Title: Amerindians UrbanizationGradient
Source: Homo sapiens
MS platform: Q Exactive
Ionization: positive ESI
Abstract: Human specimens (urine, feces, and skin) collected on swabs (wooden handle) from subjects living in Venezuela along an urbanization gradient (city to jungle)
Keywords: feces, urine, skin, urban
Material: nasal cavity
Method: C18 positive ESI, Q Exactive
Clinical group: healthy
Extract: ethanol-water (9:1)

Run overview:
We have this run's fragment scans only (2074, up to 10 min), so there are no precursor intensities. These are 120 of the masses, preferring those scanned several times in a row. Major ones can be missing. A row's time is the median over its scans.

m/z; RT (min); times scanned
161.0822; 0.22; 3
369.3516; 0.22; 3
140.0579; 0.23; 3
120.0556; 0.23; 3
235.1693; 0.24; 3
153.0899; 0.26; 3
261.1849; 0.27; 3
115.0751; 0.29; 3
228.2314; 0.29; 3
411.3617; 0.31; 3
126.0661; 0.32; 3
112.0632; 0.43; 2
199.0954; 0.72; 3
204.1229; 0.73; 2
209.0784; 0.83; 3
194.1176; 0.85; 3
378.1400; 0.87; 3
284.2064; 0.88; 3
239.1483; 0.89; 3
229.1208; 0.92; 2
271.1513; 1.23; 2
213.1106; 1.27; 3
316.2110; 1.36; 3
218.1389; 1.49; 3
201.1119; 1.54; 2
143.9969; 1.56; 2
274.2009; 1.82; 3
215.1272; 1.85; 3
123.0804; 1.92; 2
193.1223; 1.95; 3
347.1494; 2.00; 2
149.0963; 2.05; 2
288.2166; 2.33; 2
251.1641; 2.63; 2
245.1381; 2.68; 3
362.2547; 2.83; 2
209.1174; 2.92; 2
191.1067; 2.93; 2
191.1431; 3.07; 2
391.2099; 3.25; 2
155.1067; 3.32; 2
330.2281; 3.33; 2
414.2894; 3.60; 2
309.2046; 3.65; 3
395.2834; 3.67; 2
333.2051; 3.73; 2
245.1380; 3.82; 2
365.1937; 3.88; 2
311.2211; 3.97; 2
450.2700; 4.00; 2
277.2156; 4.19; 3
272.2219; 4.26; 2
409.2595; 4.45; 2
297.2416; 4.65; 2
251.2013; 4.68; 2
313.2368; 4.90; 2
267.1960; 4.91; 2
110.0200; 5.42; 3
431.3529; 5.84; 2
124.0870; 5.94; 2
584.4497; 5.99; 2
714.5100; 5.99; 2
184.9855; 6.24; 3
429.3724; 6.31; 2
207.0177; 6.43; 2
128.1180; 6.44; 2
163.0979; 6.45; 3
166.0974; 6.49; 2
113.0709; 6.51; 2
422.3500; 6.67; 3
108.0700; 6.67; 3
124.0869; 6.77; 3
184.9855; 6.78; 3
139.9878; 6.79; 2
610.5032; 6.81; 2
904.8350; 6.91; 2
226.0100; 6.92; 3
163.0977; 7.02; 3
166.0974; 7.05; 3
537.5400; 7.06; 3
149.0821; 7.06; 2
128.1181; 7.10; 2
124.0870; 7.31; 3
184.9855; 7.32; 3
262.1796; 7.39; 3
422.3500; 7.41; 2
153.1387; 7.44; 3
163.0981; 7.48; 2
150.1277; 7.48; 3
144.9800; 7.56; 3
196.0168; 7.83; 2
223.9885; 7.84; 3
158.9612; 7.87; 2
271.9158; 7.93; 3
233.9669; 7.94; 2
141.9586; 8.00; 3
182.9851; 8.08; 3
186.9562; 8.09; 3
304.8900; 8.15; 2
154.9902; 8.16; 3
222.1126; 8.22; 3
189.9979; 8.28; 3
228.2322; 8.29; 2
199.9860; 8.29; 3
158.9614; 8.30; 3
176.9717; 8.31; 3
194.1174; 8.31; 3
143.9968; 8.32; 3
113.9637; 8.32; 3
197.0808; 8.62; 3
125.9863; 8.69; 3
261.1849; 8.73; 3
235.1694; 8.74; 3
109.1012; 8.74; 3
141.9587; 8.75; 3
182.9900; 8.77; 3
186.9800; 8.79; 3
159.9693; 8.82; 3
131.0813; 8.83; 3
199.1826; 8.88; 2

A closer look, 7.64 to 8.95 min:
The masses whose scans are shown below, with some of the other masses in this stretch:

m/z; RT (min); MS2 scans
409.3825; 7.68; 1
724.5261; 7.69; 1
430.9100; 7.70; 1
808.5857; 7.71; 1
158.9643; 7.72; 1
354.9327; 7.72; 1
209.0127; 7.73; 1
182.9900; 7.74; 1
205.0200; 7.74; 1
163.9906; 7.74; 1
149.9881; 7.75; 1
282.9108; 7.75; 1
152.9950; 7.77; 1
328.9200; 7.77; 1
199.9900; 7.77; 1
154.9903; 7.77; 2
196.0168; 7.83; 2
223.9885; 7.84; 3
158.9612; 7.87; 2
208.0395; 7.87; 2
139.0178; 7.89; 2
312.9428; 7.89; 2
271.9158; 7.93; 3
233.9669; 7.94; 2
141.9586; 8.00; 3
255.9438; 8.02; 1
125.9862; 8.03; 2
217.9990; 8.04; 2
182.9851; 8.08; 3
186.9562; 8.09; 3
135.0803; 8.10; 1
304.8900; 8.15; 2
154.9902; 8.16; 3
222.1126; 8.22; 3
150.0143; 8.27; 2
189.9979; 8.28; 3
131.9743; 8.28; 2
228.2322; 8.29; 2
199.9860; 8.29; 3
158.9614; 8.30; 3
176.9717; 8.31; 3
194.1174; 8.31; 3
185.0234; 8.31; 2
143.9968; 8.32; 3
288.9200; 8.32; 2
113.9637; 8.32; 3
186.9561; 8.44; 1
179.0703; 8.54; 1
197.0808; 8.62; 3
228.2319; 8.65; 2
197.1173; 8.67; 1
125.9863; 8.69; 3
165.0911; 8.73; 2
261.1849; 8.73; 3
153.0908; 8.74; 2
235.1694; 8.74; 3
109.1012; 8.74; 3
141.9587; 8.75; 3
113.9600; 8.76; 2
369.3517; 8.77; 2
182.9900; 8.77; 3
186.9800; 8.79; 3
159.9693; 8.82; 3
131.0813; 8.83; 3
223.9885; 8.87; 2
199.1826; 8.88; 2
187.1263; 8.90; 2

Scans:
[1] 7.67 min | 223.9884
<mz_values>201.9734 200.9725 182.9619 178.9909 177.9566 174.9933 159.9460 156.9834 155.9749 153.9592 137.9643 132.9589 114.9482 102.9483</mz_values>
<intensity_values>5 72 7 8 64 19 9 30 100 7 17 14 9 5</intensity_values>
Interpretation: Likely inorganic or metal-containing ion. Confidence 0.80.

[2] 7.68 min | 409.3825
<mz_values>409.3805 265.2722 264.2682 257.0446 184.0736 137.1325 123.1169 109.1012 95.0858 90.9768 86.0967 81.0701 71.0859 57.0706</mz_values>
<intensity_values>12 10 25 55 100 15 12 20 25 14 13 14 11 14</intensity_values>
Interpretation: Fragments with one fitting formula: 137.1325 C10H17+, 123.1169 C9H15+, 109.1012 C8H13+, 95.0858 C7H11+, 86.0967 C5H12N+, 81.0701 C6H9+, 71.0859 C5H11+, 57.0706 C4H9+. No formula scored well. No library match.

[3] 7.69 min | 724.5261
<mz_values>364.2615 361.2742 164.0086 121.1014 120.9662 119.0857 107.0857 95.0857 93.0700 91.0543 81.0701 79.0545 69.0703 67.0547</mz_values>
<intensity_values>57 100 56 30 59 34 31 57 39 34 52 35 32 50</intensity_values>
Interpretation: Ion formula probably C41H75NO7P+. Confidence 0.88. Likely class: Glycerophospholipids. This scan alone may not settle the call.
Peak formulas, by exact mass:
m/z 67.0547 C5H7+
m/z 69.0703 C5H9+
m/z 79.0545 C6H7+
m/z 81.0701 C6H9+
m/z 91.0543 C7H7+
m/z 93.0700 C7H9+
m/z 95.0857 C7H11+
m/z 107.0857 C8H11+
m/z 119.0857 C9H11+
m/z 361.2742 C23H37O3+
m/z 364.2615 C18H39NO4P+

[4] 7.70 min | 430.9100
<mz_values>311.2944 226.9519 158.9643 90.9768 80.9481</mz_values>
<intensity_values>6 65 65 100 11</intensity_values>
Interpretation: Likely salt cluster ion. Confidence 0.80.

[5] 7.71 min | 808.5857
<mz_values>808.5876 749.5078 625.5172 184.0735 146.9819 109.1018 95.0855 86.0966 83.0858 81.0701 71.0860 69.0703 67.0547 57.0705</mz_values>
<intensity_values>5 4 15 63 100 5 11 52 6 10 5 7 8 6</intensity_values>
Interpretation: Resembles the [M+Na]+ spectrum of PC 34:1 (m/z 782.5670); the precursor differs by +C2H2. Likely C44H84NO8P, observed as [M+Na]+. Treat the relationship as a lead only.
Peak formulas, by exact mass:
m/z 71.0860 C5H11+
m/z 81.0701 C6H9+
m/z 83.0858 C6H11+
m/z 86.0966 C5H12N+
m/z 95.0855 C7H11+
m/z 109.1018 C8H13+
m/z 146.9819 C2H5NaO4P+
m/z 749.5078 C41H75NaO8P+ loss of C3H9N
m/z 808.5876 precursor

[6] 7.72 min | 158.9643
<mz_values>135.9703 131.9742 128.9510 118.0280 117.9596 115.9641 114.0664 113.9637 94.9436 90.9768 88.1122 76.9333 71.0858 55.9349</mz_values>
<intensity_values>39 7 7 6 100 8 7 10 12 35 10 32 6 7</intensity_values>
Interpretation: Likely salt cluster ion. Confidence 0.80.

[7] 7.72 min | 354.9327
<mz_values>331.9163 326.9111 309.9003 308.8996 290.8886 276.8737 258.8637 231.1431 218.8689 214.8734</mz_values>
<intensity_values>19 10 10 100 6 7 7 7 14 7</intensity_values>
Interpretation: Likely inorganic or metal-containing ion. Confidence 0.80.

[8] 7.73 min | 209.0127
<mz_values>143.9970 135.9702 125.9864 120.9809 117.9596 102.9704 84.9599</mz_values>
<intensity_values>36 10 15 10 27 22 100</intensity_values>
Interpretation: Likely inorganic or metal-containing ion. Confidence 0.80.

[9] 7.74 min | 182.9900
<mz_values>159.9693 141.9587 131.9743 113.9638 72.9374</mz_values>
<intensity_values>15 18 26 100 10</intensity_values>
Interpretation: Likely inorganic or metal-containing ion. Confidence 0.80.

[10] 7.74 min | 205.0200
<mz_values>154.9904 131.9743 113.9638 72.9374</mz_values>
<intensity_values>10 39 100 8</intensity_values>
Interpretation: Likely inorganic or metal-containing ion. Confidence 0.80.

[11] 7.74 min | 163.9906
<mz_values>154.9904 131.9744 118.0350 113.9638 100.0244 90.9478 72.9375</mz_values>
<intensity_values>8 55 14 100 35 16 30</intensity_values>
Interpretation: Likely inorganic or metal-containing ion. Confidence 0.80.

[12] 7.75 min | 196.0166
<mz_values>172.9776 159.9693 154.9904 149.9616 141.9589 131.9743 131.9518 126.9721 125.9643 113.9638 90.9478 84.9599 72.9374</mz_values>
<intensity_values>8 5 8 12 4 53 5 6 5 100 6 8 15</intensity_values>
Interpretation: Likely inorganic or metal-containing ion. Confidence 0.80.

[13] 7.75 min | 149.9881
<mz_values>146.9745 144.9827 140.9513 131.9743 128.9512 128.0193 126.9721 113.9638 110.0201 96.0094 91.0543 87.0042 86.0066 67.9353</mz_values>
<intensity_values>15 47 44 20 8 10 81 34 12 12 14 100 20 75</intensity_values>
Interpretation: Likely inorganic or metal-containing ion. Confidence 0.80.

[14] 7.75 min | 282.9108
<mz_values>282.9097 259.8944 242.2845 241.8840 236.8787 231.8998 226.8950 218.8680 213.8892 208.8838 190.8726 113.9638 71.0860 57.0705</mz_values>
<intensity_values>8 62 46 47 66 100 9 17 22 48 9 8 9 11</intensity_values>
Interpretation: Likely inorganic or metal-containing ion. Confidence 0.80.

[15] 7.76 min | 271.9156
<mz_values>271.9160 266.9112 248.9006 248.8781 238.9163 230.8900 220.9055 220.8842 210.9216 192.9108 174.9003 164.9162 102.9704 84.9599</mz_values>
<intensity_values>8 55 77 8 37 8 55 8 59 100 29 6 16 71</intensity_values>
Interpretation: Likely inorganic or metal-containing ion. Confidence 0.80.

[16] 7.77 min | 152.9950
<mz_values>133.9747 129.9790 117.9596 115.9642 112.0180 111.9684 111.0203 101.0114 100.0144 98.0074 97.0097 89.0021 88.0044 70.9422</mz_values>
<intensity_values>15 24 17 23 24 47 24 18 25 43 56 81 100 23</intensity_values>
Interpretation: Likely inorganic or metal-containing ion. This scan alone may not settle the call. Confidence 0.78.

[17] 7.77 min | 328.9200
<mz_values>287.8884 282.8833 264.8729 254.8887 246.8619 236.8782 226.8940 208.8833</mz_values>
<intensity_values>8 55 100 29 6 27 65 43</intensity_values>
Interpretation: Likely inorganic or metal-containing ion. Confidence 0.80.

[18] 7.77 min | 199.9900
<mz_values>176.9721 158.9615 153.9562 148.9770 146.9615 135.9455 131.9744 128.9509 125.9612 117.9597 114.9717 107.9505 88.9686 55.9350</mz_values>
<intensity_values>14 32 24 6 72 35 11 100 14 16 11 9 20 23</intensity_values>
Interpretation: Likely inorganic or metal-containing ion. Confidence 0.80.

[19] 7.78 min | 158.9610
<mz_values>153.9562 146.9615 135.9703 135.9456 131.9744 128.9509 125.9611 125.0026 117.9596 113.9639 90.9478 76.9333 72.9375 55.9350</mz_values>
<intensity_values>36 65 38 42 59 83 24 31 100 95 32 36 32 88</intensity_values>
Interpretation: Likely inorganic or metal-containing ion. Confidence 0.80.

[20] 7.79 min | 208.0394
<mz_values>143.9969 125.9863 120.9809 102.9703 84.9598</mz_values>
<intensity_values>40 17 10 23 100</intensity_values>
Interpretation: Probably not a sample metabolite as such: calcium adduct ion, CaC7H10N3O2+. Confidence 0.80.

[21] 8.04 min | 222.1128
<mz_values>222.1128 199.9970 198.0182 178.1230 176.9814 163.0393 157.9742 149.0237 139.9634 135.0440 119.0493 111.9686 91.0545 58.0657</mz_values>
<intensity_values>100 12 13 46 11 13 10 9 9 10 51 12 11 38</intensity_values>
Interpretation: Composition C12H16NO3+; not identified further. Confidence 1.00.
Peak formulas, by exact mass:
m/z 58.0657 C3H8N+ loss of C9H8O3
m/z 91.0545 C7H7+ loss of C5H9NO3
m/z 119.0493 C8H7O+ loss of C4H9NO2
m/z 135.0440 C8H7O2+ loss of C4H9NO
m/z 149.0237 C8H5O3+ loss of C4H11N
m/z 163.0393 C9H7O3+ loss of C3H9N
m/z 178.1230 C11H16NO+ loss of CO2
m/z 222.1128 precursor
Possible structures for C12H16NO3 [M]+ (probability):
C[N+](C)(C)CC(=O)c1ccc(C(=O)O)cc1 (in silico), p=0.10
C[N+](C)(C)C(C(=O)O)C(=O)c1ccccc1 (in silico), p=0.10
something else, p=0.80

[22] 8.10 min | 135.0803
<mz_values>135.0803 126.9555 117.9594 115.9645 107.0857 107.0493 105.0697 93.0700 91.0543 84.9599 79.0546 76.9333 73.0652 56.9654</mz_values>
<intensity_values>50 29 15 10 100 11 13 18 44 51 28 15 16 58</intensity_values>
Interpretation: Composition C9H11O+; not identified further. Confidence 1.00.
Peak formulas, by exact mass:
m/z 79.0546 C6H7+ loss of C3H4O
m/z 91.0543 C7H7+ loss of C2H4O
m/z 93.0700 C7H9+ loss of C2H2O
m/z 105.0697 C8H9+ loss of CH2O
m/z 107.0493 C7H7O+ loss of C2H4
m/z 107.0857 C8H11+ loss of CO
m/z 135.0803 precursor

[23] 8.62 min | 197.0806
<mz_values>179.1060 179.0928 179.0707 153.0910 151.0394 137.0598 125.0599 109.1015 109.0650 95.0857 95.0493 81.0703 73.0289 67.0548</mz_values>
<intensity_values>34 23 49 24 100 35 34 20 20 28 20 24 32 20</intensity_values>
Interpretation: Ion C10H13O4+, likely [M+H]+ of C10H12O4; structure open. Confidence 0.92.
Peak formulas, by exact mass:
m/z 67.0548 C5H7+ loss of C5H6O4
m/z 73.0289 C3H5O2+ loss of C7H8O2
m/z 81.0703 C6H9+ loss of C4H4O4
m/z 95.0493 C6H7O+ loss of C4H6O3
m/z 95.0857 C7H11+ loss of C3H2O4
m/z 109.0650 C7H9O+ loss of C3H4O3
m/z 109.1015 C8H13+ loss of C2O4
m/z 125.0599 C7H9O2+ loss of C3H4O2
m/z 137.0598 C8H9O2+ loss of C2H4O2
m/z 151.0394 C8H7O3+ loss of C2H6O
m/z 153.0910 C9H13O2+ loss of CO2
m/z 179.0707 C10H11O3+ loss of H2O

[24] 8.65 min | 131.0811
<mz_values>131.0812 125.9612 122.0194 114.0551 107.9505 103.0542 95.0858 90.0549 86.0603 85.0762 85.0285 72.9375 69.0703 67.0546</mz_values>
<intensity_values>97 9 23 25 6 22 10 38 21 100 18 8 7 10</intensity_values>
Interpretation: Composition C5H11N2O2+; not identified further. Confidence 0.96. Likely class: Carboxylic acids and derivatives.
Peak formulas, by exact mass:
m/z 85.0285 C4H5O2+ loss of CH6N2
m/z 85.0762 C4H9N2+ loss of CH2O2
m/z 86.0603 C4H8NO+ loss of CH3NO
m/z 90.0549 C3H8NO2+ loss of C2H3N
m/z 114.0551 C5H8NO2+ loss of NH3
m/z 131.0812 precursor

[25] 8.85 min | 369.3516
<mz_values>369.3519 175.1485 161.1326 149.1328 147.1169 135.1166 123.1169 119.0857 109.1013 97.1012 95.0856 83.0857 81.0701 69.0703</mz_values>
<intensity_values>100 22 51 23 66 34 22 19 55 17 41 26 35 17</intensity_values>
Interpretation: Composition C27H45+; not identified further. Confidence 1.00. Likely class: Steroids and steroid derivatives.
Peak formulas, by exact mass:
m/z 69.0703 C5H9+
m/z 81.0701 C6H9+
m/z 83.0857 C6H11+
m/z 95.0856 C7H11+
m/z 97.1012 C7H13+
m/z 109.1013 C8H13+
m/z 119.0857 C9H11+
m/z 123.1169 C9H15+
m/z 135.1166 C10H15+
m/z 147.1169 C11H15+
m/z 149.1328 C11H17+
m/z 161.1326 C12H17+
m/z 175.1485 C13H19+ loss of C14H26
m/z 369.3519 precursor

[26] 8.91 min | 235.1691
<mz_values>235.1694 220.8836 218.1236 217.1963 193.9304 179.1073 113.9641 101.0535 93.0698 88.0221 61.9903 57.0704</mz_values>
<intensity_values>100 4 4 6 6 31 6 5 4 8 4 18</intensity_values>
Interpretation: Ion C15H23O2+, likely [M+H]+ of C15H22O2; structure open. Confidence 0.96.
Peak formulas, by exact mass:
m/z 57.0704 C4H9+ loss of C11H14O2
m/z 93.0698 C7H9+ loss of C8H14O2
m/z 179.1073 C11H15O2+ loss of C4H8
m/z 235.1694 precursor
Possible structures for C15H22O2 [M+H]+ (probability):
3,5-Ditert-butyl-4-hydroxybenzaldehyde, CC(C)(C)c1cc(C=O)cc(C(C)(C)C)c1O, p=0.38
3,5-Di-tert-butylsalicylaldehyde, CC(C)(C)c1cc(C=O)c(O)c(C(C)(C)C)c1, p=0.06
1-(4-butoxyphenyl)-2-methylbutan-1-one, CCCCOc1ccc(C(=O)C(C)CC)cc1, p=0.05
something else, p=0.51

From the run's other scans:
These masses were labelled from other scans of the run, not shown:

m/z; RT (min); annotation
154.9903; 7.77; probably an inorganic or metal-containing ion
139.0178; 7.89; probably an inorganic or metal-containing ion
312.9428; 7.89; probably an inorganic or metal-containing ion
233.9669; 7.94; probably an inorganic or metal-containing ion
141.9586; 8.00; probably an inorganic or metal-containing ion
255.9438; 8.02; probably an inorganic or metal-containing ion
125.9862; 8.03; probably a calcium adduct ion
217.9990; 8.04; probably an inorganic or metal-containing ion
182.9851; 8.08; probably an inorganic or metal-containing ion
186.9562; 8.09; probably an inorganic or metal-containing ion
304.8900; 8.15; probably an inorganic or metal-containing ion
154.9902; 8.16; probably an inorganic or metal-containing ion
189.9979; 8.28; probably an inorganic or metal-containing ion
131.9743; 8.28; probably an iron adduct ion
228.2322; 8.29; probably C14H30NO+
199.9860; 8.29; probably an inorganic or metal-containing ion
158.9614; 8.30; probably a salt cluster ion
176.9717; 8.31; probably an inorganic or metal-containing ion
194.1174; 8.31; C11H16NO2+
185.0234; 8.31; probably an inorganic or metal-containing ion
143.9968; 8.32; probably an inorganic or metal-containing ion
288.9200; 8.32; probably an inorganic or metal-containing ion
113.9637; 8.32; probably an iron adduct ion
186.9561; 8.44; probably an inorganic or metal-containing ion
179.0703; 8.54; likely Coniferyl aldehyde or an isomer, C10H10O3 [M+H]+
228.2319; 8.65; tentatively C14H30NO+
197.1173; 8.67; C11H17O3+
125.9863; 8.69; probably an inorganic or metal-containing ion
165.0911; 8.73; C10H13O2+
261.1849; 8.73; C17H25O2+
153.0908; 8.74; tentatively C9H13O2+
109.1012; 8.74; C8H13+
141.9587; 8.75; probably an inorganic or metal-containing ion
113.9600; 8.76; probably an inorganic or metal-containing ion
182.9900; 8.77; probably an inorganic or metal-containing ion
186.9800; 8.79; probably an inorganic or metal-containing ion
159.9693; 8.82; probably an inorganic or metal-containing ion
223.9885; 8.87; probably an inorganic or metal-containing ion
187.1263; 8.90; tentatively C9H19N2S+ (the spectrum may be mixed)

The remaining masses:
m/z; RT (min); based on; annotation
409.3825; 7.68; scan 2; unknown
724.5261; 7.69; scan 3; tentatively C41H75NO7P+
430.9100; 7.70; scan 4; probably a salt cluster ion
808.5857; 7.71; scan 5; probably C44H84NO8P [M+Na]+
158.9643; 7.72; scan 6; probably a salt cluster ion
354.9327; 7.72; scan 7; probably an inorganic or metal-containing ion
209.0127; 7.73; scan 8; probably an inorganic or metal-containing ion
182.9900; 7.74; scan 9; probably an inorganic or metal-containing ion
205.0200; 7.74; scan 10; probably an inorganic or metal-containing ion
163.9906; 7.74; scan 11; probably an inorganic or metal-containing ion
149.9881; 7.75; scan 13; probably an inorganic or metal-containing ion
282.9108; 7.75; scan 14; probably an inorganic or metal-containing ion
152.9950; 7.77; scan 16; probably an inorganic or metal-containing ion
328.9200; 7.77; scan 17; probably an inorganic or metal-containing ion
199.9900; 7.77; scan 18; probably an inorganic or metal-containing ion
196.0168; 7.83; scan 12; probably an inorganic or metal-containing ion
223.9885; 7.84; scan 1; probably an inorganic or metal-containing ion
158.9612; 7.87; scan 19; probably an inorganic or metal-containing ion
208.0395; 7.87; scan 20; probably a calcium adduct ion
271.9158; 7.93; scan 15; probably an inorganic or metal-containing ion
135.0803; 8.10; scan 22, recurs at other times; C9H11O+ (perhaps background, or a peak's tail)
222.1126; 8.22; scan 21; C12H16NO3+
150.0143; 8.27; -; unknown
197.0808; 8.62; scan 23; probably C10H12O4 [M+H]+
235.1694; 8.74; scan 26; probably C15H22O2 [M+H]+
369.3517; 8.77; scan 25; C27H45+
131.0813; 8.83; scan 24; C5H11N2O2+
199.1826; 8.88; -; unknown